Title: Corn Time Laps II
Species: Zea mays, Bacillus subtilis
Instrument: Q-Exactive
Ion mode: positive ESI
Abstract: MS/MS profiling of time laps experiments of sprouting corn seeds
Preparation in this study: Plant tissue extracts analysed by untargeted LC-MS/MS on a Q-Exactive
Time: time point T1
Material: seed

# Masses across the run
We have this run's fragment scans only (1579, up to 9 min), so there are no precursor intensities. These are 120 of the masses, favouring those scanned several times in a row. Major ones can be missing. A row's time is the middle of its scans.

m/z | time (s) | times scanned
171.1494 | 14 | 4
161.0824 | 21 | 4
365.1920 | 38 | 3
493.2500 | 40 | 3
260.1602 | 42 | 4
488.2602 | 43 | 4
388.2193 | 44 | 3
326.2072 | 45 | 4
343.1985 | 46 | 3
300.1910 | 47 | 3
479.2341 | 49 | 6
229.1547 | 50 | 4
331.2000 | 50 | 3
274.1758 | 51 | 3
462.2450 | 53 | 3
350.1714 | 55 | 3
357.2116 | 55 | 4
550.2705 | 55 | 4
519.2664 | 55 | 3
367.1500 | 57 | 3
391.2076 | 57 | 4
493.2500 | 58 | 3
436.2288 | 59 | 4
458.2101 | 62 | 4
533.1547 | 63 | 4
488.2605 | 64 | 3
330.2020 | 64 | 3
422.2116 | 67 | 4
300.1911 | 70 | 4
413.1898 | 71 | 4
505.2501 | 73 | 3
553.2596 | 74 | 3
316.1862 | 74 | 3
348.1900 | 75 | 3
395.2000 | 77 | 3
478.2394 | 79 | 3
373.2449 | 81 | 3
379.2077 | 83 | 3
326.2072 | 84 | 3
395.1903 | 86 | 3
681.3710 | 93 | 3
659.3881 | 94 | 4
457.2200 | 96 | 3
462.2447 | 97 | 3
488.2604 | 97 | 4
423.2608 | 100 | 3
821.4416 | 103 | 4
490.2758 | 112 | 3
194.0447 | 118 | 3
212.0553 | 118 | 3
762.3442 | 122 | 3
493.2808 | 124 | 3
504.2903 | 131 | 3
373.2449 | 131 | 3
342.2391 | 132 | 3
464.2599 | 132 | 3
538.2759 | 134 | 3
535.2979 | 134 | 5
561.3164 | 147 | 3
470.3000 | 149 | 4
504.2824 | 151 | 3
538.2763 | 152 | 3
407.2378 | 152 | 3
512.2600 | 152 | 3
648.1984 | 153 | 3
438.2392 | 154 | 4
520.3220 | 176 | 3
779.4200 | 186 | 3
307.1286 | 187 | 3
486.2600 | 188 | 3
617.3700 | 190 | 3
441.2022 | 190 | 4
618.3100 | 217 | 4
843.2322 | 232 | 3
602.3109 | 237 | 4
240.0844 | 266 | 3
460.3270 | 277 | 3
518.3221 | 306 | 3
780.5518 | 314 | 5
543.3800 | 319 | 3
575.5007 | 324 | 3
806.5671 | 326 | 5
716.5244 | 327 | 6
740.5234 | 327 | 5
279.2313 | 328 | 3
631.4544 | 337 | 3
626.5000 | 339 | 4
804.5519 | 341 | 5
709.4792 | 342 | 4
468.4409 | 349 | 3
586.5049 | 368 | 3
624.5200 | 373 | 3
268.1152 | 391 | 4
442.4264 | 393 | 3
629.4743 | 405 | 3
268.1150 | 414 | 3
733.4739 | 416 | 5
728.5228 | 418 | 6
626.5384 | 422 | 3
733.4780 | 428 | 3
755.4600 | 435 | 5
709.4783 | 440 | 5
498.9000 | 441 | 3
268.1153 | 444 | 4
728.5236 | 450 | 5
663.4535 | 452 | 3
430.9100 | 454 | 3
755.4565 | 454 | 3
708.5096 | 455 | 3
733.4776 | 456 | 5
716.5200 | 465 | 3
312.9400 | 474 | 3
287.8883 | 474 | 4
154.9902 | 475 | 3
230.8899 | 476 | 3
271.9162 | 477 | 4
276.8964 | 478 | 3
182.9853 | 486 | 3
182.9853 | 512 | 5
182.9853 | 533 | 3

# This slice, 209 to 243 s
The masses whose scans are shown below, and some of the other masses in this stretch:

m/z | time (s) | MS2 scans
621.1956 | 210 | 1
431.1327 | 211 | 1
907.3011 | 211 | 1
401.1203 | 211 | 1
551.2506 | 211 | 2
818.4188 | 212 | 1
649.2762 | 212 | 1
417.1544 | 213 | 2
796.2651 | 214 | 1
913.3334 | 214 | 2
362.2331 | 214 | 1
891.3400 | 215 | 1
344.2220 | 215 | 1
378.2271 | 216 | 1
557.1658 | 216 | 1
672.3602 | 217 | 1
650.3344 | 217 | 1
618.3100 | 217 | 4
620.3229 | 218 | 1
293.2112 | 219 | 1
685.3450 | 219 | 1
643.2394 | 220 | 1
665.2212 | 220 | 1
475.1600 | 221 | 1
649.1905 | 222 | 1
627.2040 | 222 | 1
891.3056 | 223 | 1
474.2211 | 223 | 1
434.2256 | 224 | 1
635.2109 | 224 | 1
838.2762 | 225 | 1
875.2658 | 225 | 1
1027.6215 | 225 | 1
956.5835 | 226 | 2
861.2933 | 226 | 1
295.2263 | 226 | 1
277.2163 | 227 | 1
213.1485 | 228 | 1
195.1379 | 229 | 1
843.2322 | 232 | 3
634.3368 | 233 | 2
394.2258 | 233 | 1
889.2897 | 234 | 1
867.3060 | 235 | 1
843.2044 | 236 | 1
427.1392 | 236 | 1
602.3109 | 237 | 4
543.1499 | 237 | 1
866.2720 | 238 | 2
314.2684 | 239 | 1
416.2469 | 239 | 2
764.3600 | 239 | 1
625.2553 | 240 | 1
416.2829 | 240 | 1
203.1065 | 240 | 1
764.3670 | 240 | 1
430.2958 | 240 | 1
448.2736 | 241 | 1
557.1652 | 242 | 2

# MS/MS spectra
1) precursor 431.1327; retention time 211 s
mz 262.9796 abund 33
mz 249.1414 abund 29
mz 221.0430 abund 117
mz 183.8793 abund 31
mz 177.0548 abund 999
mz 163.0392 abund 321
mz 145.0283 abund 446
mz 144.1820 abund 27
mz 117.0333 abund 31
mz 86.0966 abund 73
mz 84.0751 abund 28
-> C22H23O9+; most likely C22H22O9 as [M+H]+. No structure assigned. Confidence 0.95.
Chance of each structure for C22H22O9 [M+H]+:
  COc1cc(C=CC(=O)OCC(CO)OC(=O)C=Cc2ccc(O)c(O)c2)ccc1O (0.25)
  COc1cc(C=CC(=O)OCC(O)COC(=O)C=Cc2ccc(O)c(O)c2)ccc1O (in silico) (0.09)
  none of these (0.66)
Peaks:
  m/z 145.0283 C9H5O2+
  m/z 163.0392 C9H7O3+
  m/z 177.0548 C10H9O3+

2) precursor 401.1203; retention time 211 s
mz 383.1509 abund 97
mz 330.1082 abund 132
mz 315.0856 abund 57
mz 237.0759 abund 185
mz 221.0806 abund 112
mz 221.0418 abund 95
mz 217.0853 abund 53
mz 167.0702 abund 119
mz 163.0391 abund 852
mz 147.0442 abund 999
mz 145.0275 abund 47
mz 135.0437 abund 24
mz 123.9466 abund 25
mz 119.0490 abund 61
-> C21H21O8+; most likely C21H20O8 as [M+H]+. No structure assigned. Confidence 0.96.
Peaks:
  m/z 119.0490 C8H7O+
  m/z 145.0275 C9H5O2+
  m/z 147.0442 C9H7O2+
  m/z 163.0391 C9H7O3+
  m/z 167.0702 C9H11O3+
  m/z 217.0853 C13H13O3+
  m/z 221.0806 C12H13O4+
  m/z 237.0759 C12H13O5+
  m/z 315.0856 C17H15O6+
  m/z 330.1082 C18H18O6+•

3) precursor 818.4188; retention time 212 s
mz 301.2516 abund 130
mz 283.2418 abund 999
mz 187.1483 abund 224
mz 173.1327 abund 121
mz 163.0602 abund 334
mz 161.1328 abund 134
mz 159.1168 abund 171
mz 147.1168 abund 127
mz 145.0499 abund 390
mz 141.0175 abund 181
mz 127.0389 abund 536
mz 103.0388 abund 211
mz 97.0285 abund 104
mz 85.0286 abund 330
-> By mass alone: 173.1327 C13H17+, 161.1328 C12H17+, 159.1168 C12H15+, 147.1168 C11H15+, 103.0388 C4H7O3+, 97.0285 C5H5O2+, 85.0286 C4H5O2+.

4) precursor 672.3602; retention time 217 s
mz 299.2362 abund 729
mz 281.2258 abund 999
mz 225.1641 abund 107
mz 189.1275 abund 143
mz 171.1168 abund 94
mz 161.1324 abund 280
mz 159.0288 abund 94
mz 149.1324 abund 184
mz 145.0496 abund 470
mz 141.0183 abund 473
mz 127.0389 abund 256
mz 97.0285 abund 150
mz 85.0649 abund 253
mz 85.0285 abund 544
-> C33H54NO13+; most likely C33H50O13 as [M+NH4]+. No structure assigned. Confidence 0.90. Likely class: Steroids and steroid derivatives.
Peaks:
  m/z 85.0285 C4H5O2+
  m/z 85.0649 C5H9O+
  m/z 97.0285 C5H5O2+
  m/z 127.0389 C6H7O3+
  m/z 141.0183 C6H5O4+
  m/z 145.0496 C6H9O4+
  m/z 149.1324 C11H17+
  m/z 159.0288 C6H7O5+
  m/z 161.1324 C12H17+
  m/z 171.1168 C13H15+
  m/z 189.1275 C13H17O+
  m/z 225.1641 C17H21+
  m/z 281.2258 C21H29+
  m/z 299.2362 C21H31O+

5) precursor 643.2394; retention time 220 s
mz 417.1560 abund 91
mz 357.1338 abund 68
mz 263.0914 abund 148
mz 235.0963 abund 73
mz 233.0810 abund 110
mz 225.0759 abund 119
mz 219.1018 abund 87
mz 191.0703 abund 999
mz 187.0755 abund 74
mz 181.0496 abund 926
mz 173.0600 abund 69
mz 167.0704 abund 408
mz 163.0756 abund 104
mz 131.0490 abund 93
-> C33H38O13, seen as [M+H]+. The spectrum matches HDPP-syringaresinol, O(C)c1cc(C(=O)C(CO)Oc2c(OC)cc(C3OCC4C(c5cc(OC)c(O)c(OC)c5)OCC34)cc2OC)cc(OC)c1O (MSI level 2).
Peaks:
  m/z 131.0490 C9H7O+
  m/z 163.0756 C10H11O2+
  m/z 167.0704 C9H11O3+
  m/z 173.0600 C11H9O2+
  m/z 181.0496 C9H9O4+ from *C(=O)c1cc(OC)c(O)c(OC)c1
  m/z 187.0755 C12H11O2+
  m/z 191.0703 C11H11O3+
  m/z 219.1018 C13H15O3+
  m/z 225.0759 C11H13O5+ from *C(CO)C(=O)c1cc(OC)c(O)c(OC)c1
  m/z 233.0810 C13H13O4+
  m/z 235.0963 C13H15O4+
  m/z 263.0914 C14H15O5+
  m/z 357.1338 C20H21O6+
  m/z 417.1560 C22H25O8+

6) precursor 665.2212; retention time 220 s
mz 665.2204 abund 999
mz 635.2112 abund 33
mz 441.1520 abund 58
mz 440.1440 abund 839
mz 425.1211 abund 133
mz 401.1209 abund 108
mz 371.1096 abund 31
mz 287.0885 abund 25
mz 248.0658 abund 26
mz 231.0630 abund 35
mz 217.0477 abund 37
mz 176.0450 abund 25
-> Appears at about the same time as scan 5, and the two masses fit one molecule, C33H38O13, as [M+H]+ there and [M+Na]+ here. The ion is then C33H38NaO13+.
Chance of each structure for C33H38O13 [M+Na]+:
  HDPP-syringaresinol, COc1cc(C(=O)C(CO)Oc2c(OC)cc(C3OCC4C(c5cc(OC)c(O)c(OC)c5)OCC34)cc2OC)cc(OC)c1O (in silico) (0.23)
  none of these (0.77)
Peaks:
  m/z 217.0477 C10H10NaO4+
  m/z 231.0630 C11H12NaO4+
  m/z 401.1209 C19H22NaO8+
  m/z 440.1440 C22H25NaO8+•
  m/z 441.1520 C22H26NaO8+
  m/z 665.2204 C33H38NaO13+ (precursor)

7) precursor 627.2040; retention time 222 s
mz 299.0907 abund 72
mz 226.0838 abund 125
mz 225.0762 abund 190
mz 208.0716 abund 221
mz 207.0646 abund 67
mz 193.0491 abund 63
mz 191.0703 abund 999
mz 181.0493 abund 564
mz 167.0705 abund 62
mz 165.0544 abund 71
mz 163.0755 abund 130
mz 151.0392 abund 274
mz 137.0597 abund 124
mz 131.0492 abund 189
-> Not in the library, but it fragments like HDPP-syringaresinol (COc1cc(C(=O)C(CO)Oc2c(OC)cc(C3OCC4C(c5cc(OC)c(O)c(OC)c5)OCC34)cc2OC)cc(OC)c1O) offset by -16.0313 = -CH4. So [M+H]+ of C32H34O13. The scaffold is a hypothesis.
Peaks:
  m/z 131.0492 C9H7O+
  m/z 137.0597 C8H9O2+
  m/z 151.0392 C8H7O3+
  m/z 163.0755 C10H11O2+
  m/z 165.0544 C9H9O3+
  m/z 167.0705 C9H11O3+
  m/z 181.0493 C9H9O4+
  m/z 191.0703 C11H11O3+
  m/z 193.0491 C10H9O4+
  m/z 207.0646 C11H11O4+
  m/z 225.0762 C11H13O5+
  m/z 226.0838 C11H14O5+•

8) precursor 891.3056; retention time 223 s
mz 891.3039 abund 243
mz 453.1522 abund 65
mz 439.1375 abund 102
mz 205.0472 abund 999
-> C44H52NaO18+; most likely C44H52O18 as [M+Na]+. No structure assigned. Confidence 0.81.
Chance of each structure for C44H52O18 [M+Na]+:
  COc1cc(C(=O)C(CO)Oc2c(OC)cc(C3OCC4C(c5cc(OC)c(OC(CO)C(O)c6cc(OC)c(O)c(OC)c6)c(OC)c5)OCC34)cc2OC)cc(OC)c1O (in silico) (0.14)
  COc1cc(C(=O)C(CO)Oc2c(OC)cc(C(O)C(CO)Oc3c(OC)cc(C4OCC5C(c6cc(OC)c(O)c(OC)c6)OCC45)cc3OC)cc2OC)cc(OC)c1O (in silico) (0.04)
  none of these (0.82)
Peaks:
  m/z 205.0472 C9H10NaO4+
  m/z 891.3039 C44H52NaO18+ (precursor)

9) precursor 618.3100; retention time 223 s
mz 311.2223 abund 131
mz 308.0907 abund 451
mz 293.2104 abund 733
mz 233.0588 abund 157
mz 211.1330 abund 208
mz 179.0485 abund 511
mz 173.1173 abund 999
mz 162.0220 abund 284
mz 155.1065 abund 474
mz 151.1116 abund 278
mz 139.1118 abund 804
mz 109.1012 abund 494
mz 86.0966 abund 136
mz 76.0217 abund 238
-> C28H48N3O10S+; most likely C28H47N3O10S as [M+H]+. No structure assigned. Confidence 0.71. Likely class: Carboxylic acids and derivatives.
Peaks:
  m/z 76.0217 C2H6NS+
  m/z 86.0966 C5H12N+
  m/z 109.1012 C8H13+
  m/z 139.1118 C9H15O+
  m/z 151.1116 C10H15O+
  m/z 155.1065 C9H15O2+
  m/z 162.0220 C5H8NO3S+
  m/z 173.1173 C9H17O3+
  m/z 211.1330 C12H19O3+
  m/z 293.2104 C18H29O3+
  m/z 311.2223 C18H31O4+

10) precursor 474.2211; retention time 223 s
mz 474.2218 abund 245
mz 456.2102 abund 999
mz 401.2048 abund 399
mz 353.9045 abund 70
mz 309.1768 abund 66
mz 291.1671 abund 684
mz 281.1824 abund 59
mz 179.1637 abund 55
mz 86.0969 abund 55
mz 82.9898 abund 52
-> Mass differences fit H2O to 456.2102. Formula candidates: C22H33N3NaO7+, score 0.51. Top candidate: [M+Na]+ of C22H33N3O7. If C22H33N3NaO7+: assigned product ions: 456.2102 C22H31N3NaO6+, 401.2048 C20H30N2NaO5+, 291.1671 C14H24N2NaO3+, 281.1824 C13H26N2NaO3+, 86.0969 C5H12N+.

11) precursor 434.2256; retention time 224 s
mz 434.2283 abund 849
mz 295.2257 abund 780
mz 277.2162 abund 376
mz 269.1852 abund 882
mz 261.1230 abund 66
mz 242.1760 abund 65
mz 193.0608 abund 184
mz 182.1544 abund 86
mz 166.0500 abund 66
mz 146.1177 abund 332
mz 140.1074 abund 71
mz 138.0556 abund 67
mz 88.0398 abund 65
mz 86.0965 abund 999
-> By mass alone: 146.1177 C7H16NO2+, 140.1074 C8H14NO+, 138.0556 C7H8NO2+, 88.0398 C3H6NO2+, 86.0965 C5H12N+.

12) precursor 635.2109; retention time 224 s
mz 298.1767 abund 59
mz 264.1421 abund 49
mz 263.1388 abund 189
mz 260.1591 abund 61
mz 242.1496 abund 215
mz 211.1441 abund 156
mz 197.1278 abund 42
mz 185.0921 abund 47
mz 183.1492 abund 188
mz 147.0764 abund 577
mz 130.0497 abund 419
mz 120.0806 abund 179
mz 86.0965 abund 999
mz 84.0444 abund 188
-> By mass alone: 147.0764 C5H11N2O3+, 130.0497 C5H8NO3+, 120.0806 C8H10N+, 86.0965 C5H12N+, 84.0444 C4H6NO+.

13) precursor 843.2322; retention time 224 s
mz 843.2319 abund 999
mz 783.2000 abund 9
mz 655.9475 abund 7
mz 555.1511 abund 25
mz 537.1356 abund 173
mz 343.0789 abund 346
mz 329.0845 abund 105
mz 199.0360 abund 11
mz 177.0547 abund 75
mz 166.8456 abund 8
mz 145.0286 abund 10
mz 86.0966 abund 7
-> Smiglaside C (Not validated), COc1cc(C=CC(=O)OCC2OC(CO)(OC3OC(COC(C)=O)C(OC(C)=O)C(O)C3OC(C)=O)C(OC(=O)C=Cc3ccc(O)c(OC)c3)C2O)ccc1O or a close isomer (C38H44O20, [M+Na]+). Confidence 0.93. Likely class: Carboxylic acids and derivatives.
Chance of each structure for C38H44O20 [M+Na]+:
  Smiglaside C (Not validated), COc1cc(C=CC(=O)OCC2OC(CO)(OC3OC(COC(C)=O)C(OC(C)=O)C(O)C3OC(C)=O)C(OC(=O)C=Cc3ccc(O)c(OC)c3)C2O)ccc1O (0.42)
  COc1cc(C=CC(=O)OCC2OC(COC(C)=O)(OC3OC(COC(C)=O)C(O)C(O)C3OC(C)=O)C(OC(=O)C=Cc3ccc(O)c(OC)c3)C2O)ccc1O (0.04)
  none of these (0.54)
Peaks:
  m/z 177.0547 C10H9O3+
  m/z 329.0845 C12H18NaO9+
  m/z 343.0789 C16H16NaO7+
  m/z 537.1356 C26H26NaO11+
  m/z 843.2319 C38H44NaO20+ (precursor)

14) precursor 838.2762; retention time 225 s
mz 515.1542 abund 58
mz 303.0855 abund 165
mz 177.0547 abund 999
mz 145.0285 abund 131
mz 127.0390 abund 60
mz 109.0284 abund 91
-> Smiglaside C (Not validated), COc1cc(C=CC(=O)OCC2OC(CO)(OC3OC(COC(C)=O)C(OC(C)=O)C(O)C3OC(C)=O)C(OC(=O)C=Cc3ccc(O)c(OC)c3)C2O)ccc1O or a close isomer (C38H44O20, [M+NH4]+). Confidence 0.99. Likely class: Carboxylic acids and derivatives.
Chance of each structure for C38H44O20 [M+NH4]+:
  Smiglaside C (Not validated), COc1cc(C=CC(=O)OCC2OC(CO)(OC3OC(COC(C)=O)C(OC(C)=O)C(O)C3OC(C)=O)C(OC(=O)C=Cc3ccc(O)c(OC)c3)C2O)ccc1O (0.35)
  COc1cc(C=CC(=O)OCC2OC(COC(C)=O)(OC3OC(COC(C)=O)C(O)C(O)C3O)C(OC(=O)C=Cc3ccc(O)c(OC)c3)C2OC(C)=O)ccc1O (0.03)
  none of these (0.62)
Peaks:
  m/z 109.0284 C6H5O2+
  m/z 127.0390 C6H7O3+
  m/z 145.0285 C9H5O2+
  m/z 177.0547 C10H9O3+
  m/z 303.0855 C16H15O6+
  m/z 515.1542 C26H27O11+

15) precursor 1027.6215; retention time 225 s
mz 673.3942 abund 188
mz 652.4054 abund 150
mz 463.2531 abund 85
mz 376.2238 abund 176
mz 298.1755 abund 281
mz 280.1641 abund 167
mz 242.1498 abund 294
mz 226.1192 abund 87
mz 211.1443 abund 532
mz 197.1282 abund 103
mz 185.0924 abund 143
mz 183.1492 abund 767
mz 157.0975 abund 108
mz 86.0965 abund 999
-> Tentative composition C51H83N10O12+. Confidence 0.63.
Peaks:
  m/z 86.0965 C5H12N+
  m/z 157.0975 C7H13N2O2+
  m/z 183.1492 C10H19N2O+
  m/z 185.0924 C8H13N2O3+
  m/z 197.1282 C10H17N2O2+
  m/z 211.1443 C11H19N2O2+
  m/z 226.1192 C10H16N3O3+
  m/z 242.1498 C11H20N3O3+
  m/z 298.1755 C14H24N3O4+

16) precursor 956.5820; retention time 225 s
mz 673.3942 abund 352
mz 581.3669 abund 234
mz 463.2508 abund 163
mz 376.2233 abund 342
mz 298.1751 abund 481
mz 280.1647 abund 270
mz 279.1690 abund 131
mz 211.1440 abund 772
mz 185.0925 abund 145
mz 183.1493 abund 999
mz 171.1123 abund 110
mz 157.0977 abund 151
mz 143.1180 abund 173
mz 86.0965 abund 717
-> Tentative composition C48H78N9O11+. Confidence 0.51.
Peaks:
  m/z 86.0965 C5H12N+
  m/z 143.1180 C7H15N2O+
  m/z 157.0977 C7H13N2O2+
  m/z 171.1123 C8H15N2O2+
  m/z 183.1493 C10H19N2O+
  m/z 185.0925 C8H13N2O3+
  m/z 211.1440 C11H19N2O2+
  m/z 280.1647 C14H22N3O3+

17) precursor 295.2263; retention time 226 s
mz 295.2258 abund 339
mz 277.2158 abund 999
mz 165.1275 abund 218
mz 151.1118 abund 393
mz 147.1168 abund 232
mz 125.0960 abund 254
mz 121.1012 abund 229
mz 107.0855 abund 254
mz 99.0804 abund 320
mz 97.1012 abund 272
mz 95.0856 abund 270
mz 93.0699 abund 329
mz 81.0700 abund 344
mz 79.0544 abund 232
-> The ion is C18H31O3+. May be an in-source fragment. Confidence 1.00.
Peaks:
  m/z 79.0544 C6H7+
  m/z 81.0700 C6H9+
  m/z 93.0699 C7H9+
  m/z 95.0856 C7H11+
  m/z 97.1012 C7H13+
  m/z 99.0804 C6H11O+
  m/z 107.0855 C8H11+
  m/z 121.1012 C9H13+
  m/z 125.0960 C8H13O+
  m/z 147.1168 C11H15+
  m/z 151.1118 C10H15O+
  m/z 165.1275 C11H17O+
  m/z 277.2158 C18H29O2+
  m/z 295.2258 C18H31O3+ (precursor)

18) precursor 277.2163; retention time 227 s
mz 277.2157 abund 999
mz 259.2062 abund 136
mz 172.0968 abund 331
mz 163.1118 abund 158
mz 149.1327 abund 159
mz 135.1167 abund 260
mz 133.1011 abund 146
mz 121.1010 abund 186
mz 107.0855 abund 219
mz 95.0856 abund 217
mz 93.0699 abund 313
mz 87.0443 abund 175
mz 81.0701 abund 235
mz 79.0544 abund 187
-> The ion is C18H29O2+. May be an in-source fragment. Confidence 1.00.
Peaks:
  m/z 79.0544 C6H7+
  m/z 81.0701 C6H9+
  m/z 87.0443 C4H7O2+
  m/z 93.0699 C7H9+
  m/z 95.0856 C7H11+
  m/z 107.0855 C8H11+
  m/z 121.1010 C9H13+
  m/z 133.1011 C10H13+
  m/z 135.1167 C10H15+
  m/z 149.1327 C11H17+
  m/z 163.1118 C11H15O+
  m/z 259.2062 C18H27O+
  m/z 277.2157 C18H29O2+ (precursor)

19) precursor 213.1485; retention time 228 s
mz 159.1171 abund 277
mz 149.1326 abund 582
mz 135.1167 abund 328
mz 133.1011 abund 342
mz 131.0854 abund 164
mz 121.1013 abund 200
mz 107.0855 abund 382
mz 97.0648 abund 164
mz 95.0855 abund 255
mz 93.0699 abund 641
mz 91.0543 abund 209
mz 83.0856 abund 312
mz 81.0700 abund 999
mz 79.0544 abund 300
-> The ion is C12H21O3+. Confidence 1.00.
Peaks:
  m/z 79.0544 C6H7+
  m/z 81.0700 C6H9+
  m/z 83.0856 C6H11+
  m/z 91.0543 C7H7+
  m/z 93.0699 C7H9+
  m/z 95.0855 C7H11+
  m/z 97.0648 C6H9O+
  m/z 107.0855 C8H11+
  m/z 121.1013 C9H13+
  m/z 131.0854 C10H11+
  m/z 133.1011 C10H13+
  m/z 135.1167 C10H15+
  m/z 149.1326 C11H17+
  m/z 159.1171 C12H15+

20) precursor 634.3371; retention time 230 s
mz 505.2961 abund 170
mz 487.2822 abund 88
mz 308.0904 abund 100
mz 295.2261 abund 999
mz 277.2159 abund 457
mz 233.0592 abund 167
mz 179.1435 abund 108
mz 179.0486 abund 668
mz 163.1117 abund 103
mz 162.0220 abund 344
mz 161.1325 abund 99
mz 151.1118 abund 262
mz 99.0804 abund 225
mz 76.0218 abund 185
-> Tentative composition C29H52N3O10S+. Confidence 0.59.
Chance of each structure for C29H51N3O10S [M+H]+:
  CCCCCC(O)C(CC(=O)CCCCCCCCC(=O)OC)SCC(NC(=O)CCC(N)C(=O)O)C(=O)NCC(=O)O (in silico) (0.08)
  CCCCCCC(=O)CC(SCC(NC(=O)CCC(N)C(=O)O)C(=O)NCC(=O)O)C(O)CCCCCCCC(=O)OC (in silico) (0.04)
  none of these (0.88)
Peaks:
  m/z 76.0218 C2H6NS+
  m/z 99.0804 C6H11O+
  m/z 151.1118 C10H15O+
  m/z 161.1325 C12H17+
  m/z 162.0220 C5H8NO3S+
  m/z 163.1117 C11H15O+
  m/z 179.1435 C12H19O+
  m/z 277.2159 C18H29O2+
  m/z 295.2261 C18H31O3+
  m/z 505.2961 C24H45N2O7S+

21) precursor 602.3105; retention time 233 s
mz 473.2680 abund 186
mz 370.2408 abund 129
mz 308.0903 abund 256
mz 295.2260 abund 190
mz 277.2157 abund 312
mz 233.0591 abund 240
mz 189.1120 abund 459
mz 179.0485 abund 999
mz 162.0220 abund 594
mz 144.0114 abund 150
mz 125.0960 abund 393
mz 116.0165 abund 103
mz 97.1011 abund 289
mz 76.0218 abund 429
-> C28H48N3O9S+; most likely C28H47N3O9S as [M+H]+. No structure assigned. Confidence 0.75. Likely class: Carboxylic acids and derivatives.
Chance of each structure for C28H47N3O9S [M+H]+:
  CCCCCC(=O)CC(C=CCCCCCCCC(=O)O)SCC(NC(=O)CCC(N)C(=O)O)C(=O)NCC(=O)O (in silico) (0.06)
  CCCCCC=CC(CC(=O)CCCCCCCC(=O)O)SCC(NC(=O)CCC(N)C(=O)O)C(=O)NCC(=O)O (in silico) (0.06)
  none of these (0.88)
Peaks:
  m/z 76.0218 C2H6NS+
  m/z 97.1011 C7H13+
  m/z 116.0165 C4H6NOS+
  m/z 125.0960 C8H13O+
  m/z 144.0114 C5H6NO2S+
  m/z 162.0220 C5H8NO3S+
  m/z 189.1120 C9H17O4+
  m/z 277.2157 C18H29O2+
  m/z 295.2260 C18H31O3+
  m/z 370.2408 C20H36NO3S+
  m/z 473.2680 C23H41N2O6S+

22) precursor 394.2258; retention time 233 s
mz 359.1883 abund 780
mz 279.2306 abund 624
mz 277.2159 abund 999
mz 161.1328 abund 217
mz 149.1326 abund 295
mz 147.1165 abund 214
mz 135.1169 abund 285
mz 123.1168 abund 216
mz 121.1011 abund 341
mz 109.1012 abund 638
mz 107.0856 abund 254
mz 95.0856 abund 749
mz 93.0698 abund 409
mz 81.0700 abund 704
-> C18H36NO6S+; most likely C18H32O6S as [M+NH4]+. No structure assigned. Confidence 0.88.
Peaks:
  m/z 81.0700 C6H9+
  m/z 93.0698 C7H9+
  m/z 95.0856 C7H11+
  m/z 107.0856 C8H11+
  m/z 109.1012 C8H13+
  m/z 121.1011 C9H13+
  m/z 123.1168 C9H15+
  m/z 135.1169 C10H15+
  m/z 147.1165 C11H15+
  m/z 149.1326 C11H17+
  m/z 161.1328 C12H17+
  m/z 359.1883 C18H31O5S+

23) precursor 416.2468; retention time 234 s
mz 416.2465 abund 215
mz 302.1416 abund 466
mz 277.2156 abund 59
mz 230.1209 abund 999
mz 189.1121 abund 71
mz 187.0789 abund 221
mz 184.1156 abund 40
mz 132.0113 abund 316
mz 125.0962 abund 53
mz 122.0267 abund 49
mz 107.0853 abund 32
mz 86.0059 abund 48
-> Tentative composition C21H38NO5S+. This scan alone may not settle the call. Confidence 0.68.
Chance of each structure for C21H37NO5S [M+H]+:
  CCCCCC=CC(CC(=O)CCCCCCCC(=O)O)SCC(N)C(=O)O (in silico) (0.10)
  none of these (0.90)
Peaks:
  m/z 86.0059 C3H4NS+
  m/z 122.0267 C3H8NO2S+
  m/z 125.0962 C8H13O+
  m/z 132.0113 C4H6NO2S+
  m/z 184.1156 C10H18NS+
  m/z 187.0789 C9H15O2S+
  m/z 189.1121 C9H17O4+
  m/z 230.1209 C11H20NO2S+
  m/z 277.2156 C18H29O2+
  m/z 302.1416 C14H24NO4S+
  m/z 416.2465 C21H38NO5S+ (precursor)

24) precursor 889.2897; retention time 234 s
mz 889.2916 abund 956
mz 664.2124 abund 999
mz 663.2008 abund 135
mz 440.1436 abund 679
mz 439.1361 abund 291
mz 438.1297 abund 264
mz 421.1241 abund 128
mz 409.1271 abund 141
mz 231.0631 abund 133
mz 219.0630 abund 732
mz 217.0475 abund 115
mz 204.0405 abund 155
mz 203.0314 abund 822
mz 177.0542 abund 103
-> C44H50NaO18+; most likely C44H50O18 as [M+Na]+. No structure assigned. Confidence 0.81. Likely class: Furanoid lignans.
Chance of each structure for C44H50O18 [M+Na]+:
  COc1cc(C(=O)C(CO)Oc2c(OC)cc(C3OCC4C(c5cc(OC)c(OC(CO)C(=O)c6cc(OC)c(O)c(OC)c6)c(OC)c5)OCC34)cc2OC)cc(OC)c1O (in silico) (0.20)
  none of these (0.80)
Peaks:
  m/z 177.0542 C10H9O3+
  m/z 203.0314 C9H8NaO4+
  m/z 217.0475 C10H10NaO4+
  m/z 219.0630 C10H12NaO4+
  m/z 231.0631 C11H12NaO4+
  m/z 439.1361 C22H24NaO8+
  m/z 440.1436 C22H25NaO8+•
  m/z 889.2916 C44H50NaO18+ (precursor)

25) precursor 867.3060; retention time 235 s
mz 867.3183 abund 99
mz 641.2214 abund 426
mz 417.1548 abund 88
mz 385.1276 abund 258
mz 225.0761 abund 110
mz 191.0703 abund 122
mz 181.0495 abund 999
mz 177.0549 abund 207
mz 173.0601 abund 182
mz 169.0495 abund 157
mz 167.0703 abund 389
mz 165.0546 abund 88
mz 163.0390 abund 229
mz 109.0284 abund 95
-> Elutes with scan 24, and together they fit one molecule, C44H50O18, as [M+Na]+ there and [M+H]+ here. So this ion is probably C44H51O18+.
Chance of each structure for C44H50O18 [M+H]+:
  COc1cc(C(=O)C(CO)Oc2c(OC)cc(C3OCC4C(c5cc(OC)c(OC(CO)C(=O)c6cc(OC)c(O)c(OC)c6)c(OC)c5)OCC34)cc2OC)cc(OC)c1O (in silico) (0.13)
  none of these (0.87)
Peaks:
  m/z 109.0284 C6H5O2+
  m/z 163.0390 C9H7O3+
  m/z 165.0546 C9H9O3+
  m/z 167.0703 C9H11O3+
  m/z 169.0495 C8H9O4+
  m/z 173.0601 C11H9O2+
  m/z 177.0549 C10H9O3+
  m/z 181.0495 C9H9O4+
  m/z 191.0703 C11H11O3+
  m/z 225.0761 C11H13O5+
  m/z 385.1276 C21H21O7+
  m/z 417.1548 C22H25O8+
  m/z 641.2214 C33H37O13+

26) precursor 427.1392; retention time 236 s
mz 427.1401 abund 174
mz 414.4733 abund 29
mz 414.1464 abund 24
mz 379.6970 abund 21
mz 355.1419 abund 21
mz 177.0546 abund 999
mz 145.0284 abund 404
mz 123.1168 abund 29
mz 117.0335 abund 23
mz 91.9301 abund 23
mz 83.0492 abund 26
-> Tentative composition C23H23O8+. Confidence 0.84.
Chance of each structure:
  Diferuloyl glycerol, COc1cc(C=CC(=O)OCC(O)COC(=O)C=Cc2ccc(O)c(OC)c2)ccc1O as [M+H-H2O]+ (0.24)
  COc1cc(C=CC(=O)C(CC(=O)O)=C(O)C=Cc2ccc(O)c(OC)c2)ccc1O as [M+H]+ (0.05)
  1,2-diferuloyl-glycerol, COc1cc(C=CC(=O)OCC(CO)OC(=O)C=Cc2ccc(O)c(OC)c2)ccc1O as [M+H-H2O]+ (0.04)
  none of these (0.67)
Peaks:
  m/z 145.0284 C9H5O2+
  m/z 177.0546 C10H9O3+
  m/z 427.1401 C23H23O8+ (precursor)

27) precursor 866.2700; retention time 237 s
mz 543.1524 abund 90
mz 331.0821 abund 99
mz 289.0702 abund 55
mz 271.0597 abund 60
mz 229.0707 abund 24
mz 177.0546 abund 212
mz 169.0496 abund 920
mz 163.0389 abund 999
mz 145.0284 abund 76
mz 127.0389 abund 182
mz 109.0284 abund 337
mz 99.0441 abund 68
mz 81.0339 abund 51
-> C39H48NO21+; most likely C39H44O21 as [M+NH4]+. No structure assigned. Confidence 0.99. Likely class: Carboxylic acids and derivatives.
Chance of each structure for C39H44O21 [M+NH4]+:
  COc1cc(C=CC(=O)OC2C(O)C(COC(=O)C=Cc3ccc(O)c(O)c3)OC2(COC(C)=O)OC2OC(COC(C)=O)C(OC(C)=O)C(O)C2OC(C)=O)ccc1O (in silico) (0.09)
  COc1cc(C=CC(=O)OCC2OC(COC(C)=O)(OC3OC(COC(C)=O)C(OC(C)=O)C(O)C3OC(C)=O)C(OC(=O)C=Cc3ccc(O)c(O)c3)C2O)ccc1O (in silico) (0.04)
  none of these (0.87)
Peaks:
  m/z 81.0339 C5H5O+
  m/z 99.0441 C5H7O2+
  m/z 109.0284 C6H5O2+
  m/z 127.0389 C6H7O3+
  m/z 145.0284 C9H5O2+
  m/z 163.0389 C9H7O3+
  m/z 169.0496 C8H9O4+
  m/z 177.0546 C10H9O3+
  m/z 271.0597 C15H11O5+
  m/z 289.0702 C15H13O6+
  m/z 331.0821 C17H15O7+
  m/z 543.1524 C27H27O12+

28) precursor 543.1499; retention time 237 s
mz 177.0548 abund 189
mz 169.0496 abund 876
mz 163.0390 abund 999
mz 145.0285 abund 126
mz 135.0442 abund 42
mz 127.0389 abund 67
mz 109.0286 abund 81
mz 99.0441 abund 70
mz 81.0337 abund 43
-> The ion is C27H27O12+. Confidence 0.99.
Peaks:
  m/z 81.0337 C5H5O+
  m/z 99.0441 C5H7O2+
  m/z 109.0286 C6H5O2+
  m/z 127.0389 C6H7O3+
  m/z 135.0442 C8H7O2+
  m/z 145.0285 C9H5O2+
  m/z 163.0390 C9H7O3+
  m/z 169.0496 C8H9O4+
  m/z 177.0548 C10H9O3+

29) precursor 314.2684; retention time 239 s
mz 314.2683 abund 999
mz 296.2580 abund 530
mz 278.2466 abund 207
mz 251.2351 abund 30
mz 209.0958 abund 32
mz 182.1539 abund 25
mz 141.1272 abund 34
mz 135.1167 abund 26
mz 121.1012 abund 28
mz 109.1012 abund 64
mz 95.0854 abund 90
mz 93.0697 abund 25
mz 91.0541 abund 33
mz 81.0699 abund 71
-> The ion is C18H36NO3+. Confidence 0.99.
Peaks:
  m/z 81.0699 C6H9+
  m/z 91.0541 C7H7+
  m/z 93.0697 C7H9+
  m/z 95.0854 C7H11+
  m/z 109.1012 C8H13+
  m/z 121.1012 C9H13+
  m/z 135.1167 C10H15+
  m/z 141.1272 C9H17O+
  m/z 182.1539 C11H20NO+
  m/z 278.2466 C18H32NO+
  m/z 296.2580 C18H34NO2+
  m/z 314.2683 C18H36NO3+ (precursor)

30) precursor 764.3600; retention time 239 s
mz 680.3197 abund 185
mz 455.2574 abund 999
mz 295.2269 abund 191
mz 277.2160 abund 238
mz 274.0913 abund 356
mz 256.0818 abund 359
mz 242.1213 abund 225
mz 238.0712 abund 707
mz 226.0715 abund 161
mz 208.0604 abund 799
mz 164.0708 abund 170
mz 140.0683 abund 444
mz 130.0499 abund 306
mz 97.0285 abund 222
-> By mass alone: 130.0499 C5H8NO3+, 97.0285 C5H5O2+.

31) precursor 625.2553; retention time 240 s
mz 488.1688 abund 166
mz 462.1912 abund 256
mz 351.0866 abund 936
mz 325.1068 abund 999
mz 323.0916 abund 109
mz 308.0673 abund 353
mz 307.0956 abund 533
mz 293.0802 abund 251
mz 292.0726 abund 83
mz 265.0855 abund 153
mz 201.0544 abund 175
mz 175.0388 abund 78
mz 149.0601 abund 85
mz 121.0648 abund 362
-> Likely Grossamide or its isomer, COc1cc(C2Oc3c(OC)cc(C=CC(=O)NCCc4ccc(O)cc4)cc3C2C(=O)NCCc2ccc(O)cc2)ccc1O or a close isomer (C36H36N2O8, [M+H]+). Confidence 0.86. Likely class: 2-arylbenzofuran flavonoids.
Chance of each structure for C36H36N2O8 [M+H]+:
  Grossamide or its isomer, COc1cc(C2Oc3c(OC)cc(C=CC(=O)NCCc4ccc(O)cc4)cc3C2C(=O)NCCc2ccc(O)cc2)ccc1O (0.37)
  COc1cc(C=C(C(=O)NCCc2ccc(O)cc2)C(=Cc2ccc(O)c(OC)c2)C(=O)NCCc2ccc(O)cc2)ccc1O (0.05)
  COc1cc(O)cc(C2Oc3c(OC)cc(C=CC(=O)NCCc4ccc(O)cc4)cc3C2C(=O)NCCc2ccc(O)cc2)c1 (0.03)
  none of these (0.55)
Peaks:
  m/z 121.0648 C8H9O+
  m/z 149.0601 C9H9O2+
  m/z 175.0388 C10H7O3+
  m/z 201.0544 C12H9O3+
  m/z 265.0855 C17H13O3+
  m/z 293.0802 C18H13O4+
  m/z 307.0956 C19H15O4+
  m/z 308.0673 C18H12O5+•
  m/z 323.0916 C19H15O5+
  m/z 325.1068 C19H17O5+
  m/z 351.0866 C20H15O6+
  m/z 462.1912 C27H28NO6+
  m/z 488.1688 C28H26NO7+

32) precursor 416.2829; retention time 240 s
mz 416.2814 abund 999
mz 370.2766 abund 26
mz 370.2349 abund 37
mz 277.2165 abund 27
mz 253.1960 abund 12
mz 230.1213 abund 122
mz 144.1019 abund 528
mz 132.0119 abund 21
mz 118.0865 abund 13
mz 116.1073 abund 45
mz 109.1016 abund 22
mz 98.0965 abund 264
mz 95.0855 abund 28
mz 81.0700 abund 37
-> Formula C22H41NO4S ([M+H]+), rings plus double bonds: 3. No structure assigned.
Peaks:
  m/z 81.0700 C6H9+
  m/z 95.0855 C7H11+
  m/z 98.0965 C6H12N+
  m/z 109.1016 C8H13+
  m/z 116.1073 C6H14NO+
  m/z 144.1019 C7H14NO2+
  m/z 230.1213 C11H20NO2S+
  m/z 277.2165 C18H29O2+
  m/z 370.2766 C21H40NO2S+
  m/z 416.2814 C22H42NO4S+ (precursor)

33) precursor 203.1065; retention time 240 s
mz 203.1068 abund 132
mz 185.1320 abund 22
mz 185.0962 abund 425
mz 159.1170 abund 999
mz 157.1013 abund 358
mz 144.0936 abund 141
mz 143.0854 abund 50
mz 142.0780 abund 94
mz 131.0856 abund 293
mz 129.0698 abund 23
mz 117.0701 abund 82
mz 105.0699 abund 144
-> The ion is C13H15O2+. Confidence 1.00.
Peaks:
  m/z 105.0699 C8H9+
  m/z 117.0701 C9H9+
  m/z 131.0856 C10H11+
  m/z 143.0854 C11H11+
  m/z 144.0936 C11H12+•
  m/z 157.1013 C12H13+
  m/z 159.1170 C12H15+
  m/z 185.0962 C13H13O+
  m/z 203.1068 C13H15O2+ (precursor)

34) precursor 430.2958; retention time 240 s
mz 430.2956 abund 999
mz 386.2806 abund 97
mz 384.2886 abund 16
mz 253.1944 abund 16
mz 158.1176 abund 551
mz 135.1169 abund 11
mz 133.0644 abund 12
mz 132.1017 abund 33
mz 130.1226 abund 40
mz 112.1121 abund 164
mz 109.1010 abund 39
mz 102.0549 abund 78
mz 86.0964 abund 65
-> C26H40NO4+; most likely C26H39NO4 as [M+H]+. No structure assigned. Confidence 0.71.
Peaks:
  m/z 86.0964 C5H12N+
  m/z 102.0549 C4H8NO2+
  m/z 109.1010 C8H13+
  m/z 112.1121 C7H14N+
  m/z 130.1226 C7H16NO+
  m/z 132.1017 C6H14NO2+
  m/z 158.1176 C8H16NO2+
  m/z 386.2806 C25H38O3+•
  m/z 430.2956 C26H40NO4+ (precursor)

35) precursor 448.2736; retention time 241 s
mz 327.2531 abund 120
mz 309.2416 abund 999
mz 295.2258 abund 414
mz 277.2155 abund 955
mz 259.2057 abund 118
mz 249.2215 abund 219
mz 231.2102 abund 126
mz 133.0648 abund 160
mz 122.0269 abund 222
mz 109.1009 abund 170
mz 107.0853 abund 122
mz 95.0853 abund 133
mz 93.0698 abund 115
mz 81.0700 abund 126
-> Tentative composition C22H42NO6S+. Confidence 0.56.
Peaks:
  m/z 81.0700 C6H9+
  m/z 93.0698 C7H9+
  m/z 95.0853 C7H11+
  m/z 107.0853 C8H11+
  m/z 109.1009 C8H13+
  m/z 122.0269 C3H8NO2S+
  m/z 133.0648 C9H9O+
  m/z 231.2102 C17H27+
  m/z 249.2215 C17H29O+
  m/z 277.2155 C18H29O2+
  m/z 295.2258 C18H31O3+
  m/z 309.2416 C19H33O3+
  m/z 327.2531 C19H35O4+

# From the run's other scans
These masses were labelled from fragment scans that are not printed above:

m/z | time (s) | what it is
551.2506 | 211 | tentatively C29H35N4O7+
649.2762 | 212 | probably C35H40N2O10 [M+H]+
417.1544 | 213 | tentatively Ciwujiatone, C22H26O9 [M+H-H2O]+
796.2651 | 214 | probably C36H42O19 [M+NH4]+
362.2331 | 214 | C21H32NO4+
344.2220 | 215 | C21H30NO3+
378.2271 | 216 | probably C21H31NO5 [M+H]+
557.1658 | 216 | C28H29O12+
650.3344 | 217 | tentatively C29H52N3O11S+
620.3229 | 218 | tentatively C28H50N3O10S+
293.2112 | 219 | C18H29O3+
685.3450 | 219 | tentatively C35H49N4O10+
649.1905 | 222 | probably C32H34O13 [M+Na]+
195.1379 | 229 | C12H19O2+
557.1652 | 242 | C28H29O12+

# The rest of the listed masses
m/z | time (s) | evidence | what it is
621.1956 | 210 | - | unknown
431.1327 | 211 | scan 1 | probably C22H22O9 [M+H]+
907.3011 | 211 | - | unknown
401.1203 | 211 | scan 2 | probably C21H20O8 [M+H]+
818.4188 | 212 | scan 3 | unknown
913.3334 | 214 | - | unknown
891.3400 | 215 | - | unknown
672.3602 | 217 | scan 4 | probably C33H50O13 [M+NH4]+
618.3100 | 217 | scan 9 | probably C28H47N3O10S [M+H]+
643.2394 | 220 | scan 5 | putatively HDPP-syringaresinol, C33H38O13 [M+H]+
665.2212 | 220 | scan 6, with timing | probably [M+Na]+ of the molecule that gives 643.2394 (putatively HDPP-syringaresinol)
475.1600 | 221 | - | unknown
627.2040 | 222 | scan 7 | probably C32H34O13 [M+H]+
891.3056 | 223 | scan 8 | probably C44H52O18 [M+Na]+
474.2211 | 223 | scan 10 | unknown
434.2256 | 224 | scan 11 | unknown
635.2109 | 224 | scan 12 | unknown
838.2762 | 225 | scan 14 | Smiglaside C (Not validated) or an isomer, C38H44O20 [M+NH4]+
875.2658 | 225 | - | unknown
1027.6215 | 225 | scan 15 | tentatively C51H83N10O12+
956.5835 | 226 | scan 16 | tentatively C48H78N9O11+
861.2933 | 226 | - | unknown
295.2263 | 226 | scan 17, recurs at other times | C18H31O3+ (perhaps background, or a peak's tail)
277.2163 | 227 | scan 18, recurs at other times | C18H29O2+ (perhaps background, or a peak's tail)
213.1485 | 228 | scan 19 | C12H21O3+
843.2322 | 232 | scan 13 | Smiglaside C (Not validated) or an isomer, C38H44O20 [M+Na]+
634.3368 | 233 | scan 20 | tentatively C29H52N3O10S+
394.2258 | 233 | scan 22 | probably C18H32O6S [M+NH4]+
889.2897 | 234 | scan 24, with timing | probably [M+Na]+ of the molecule that gives 867.3060 (C44H50O18)
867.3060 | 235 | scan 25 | probably C44H50O18 [M+H]+
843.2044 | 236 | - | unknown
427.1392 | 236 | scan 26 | tentatively C23H23O8+
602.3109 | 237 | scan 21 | probably C28H47N3O9S [M+H]+
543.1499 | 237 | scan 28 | C27H27O12+
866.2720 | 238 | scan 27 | probably C39H44O21 [M+NH4]+
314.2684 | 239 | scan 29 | C18H36NO3+
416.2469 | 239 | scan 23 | tentatively C21H38NO5S+
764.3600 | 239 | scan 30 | unknown
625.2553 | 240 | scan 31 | likely Grossamide or its isomer, C36H36N2O8 [M+H]+
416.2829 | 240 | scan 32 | probably C22H41NO4S [M+H]+
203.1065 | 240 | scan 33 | C13H15O2+
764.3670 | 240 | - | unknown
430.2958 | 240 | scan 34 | probably C26H39NO4 [M+H]+
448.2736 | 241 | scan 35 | tentatively C22H42NO6S+

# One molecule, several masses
- At 220 s, 2 masses probably come from one molecule, putatively HDPP-syringaresinol (C33H38O13): 643.2394 [M+H]+ and 665.2212 [M+Na]+.
- At 235 s, 2 masses probably come from one molecule, C44H50O18: 867.3060 [M+H]+ and 889.2897 [M+Na]+.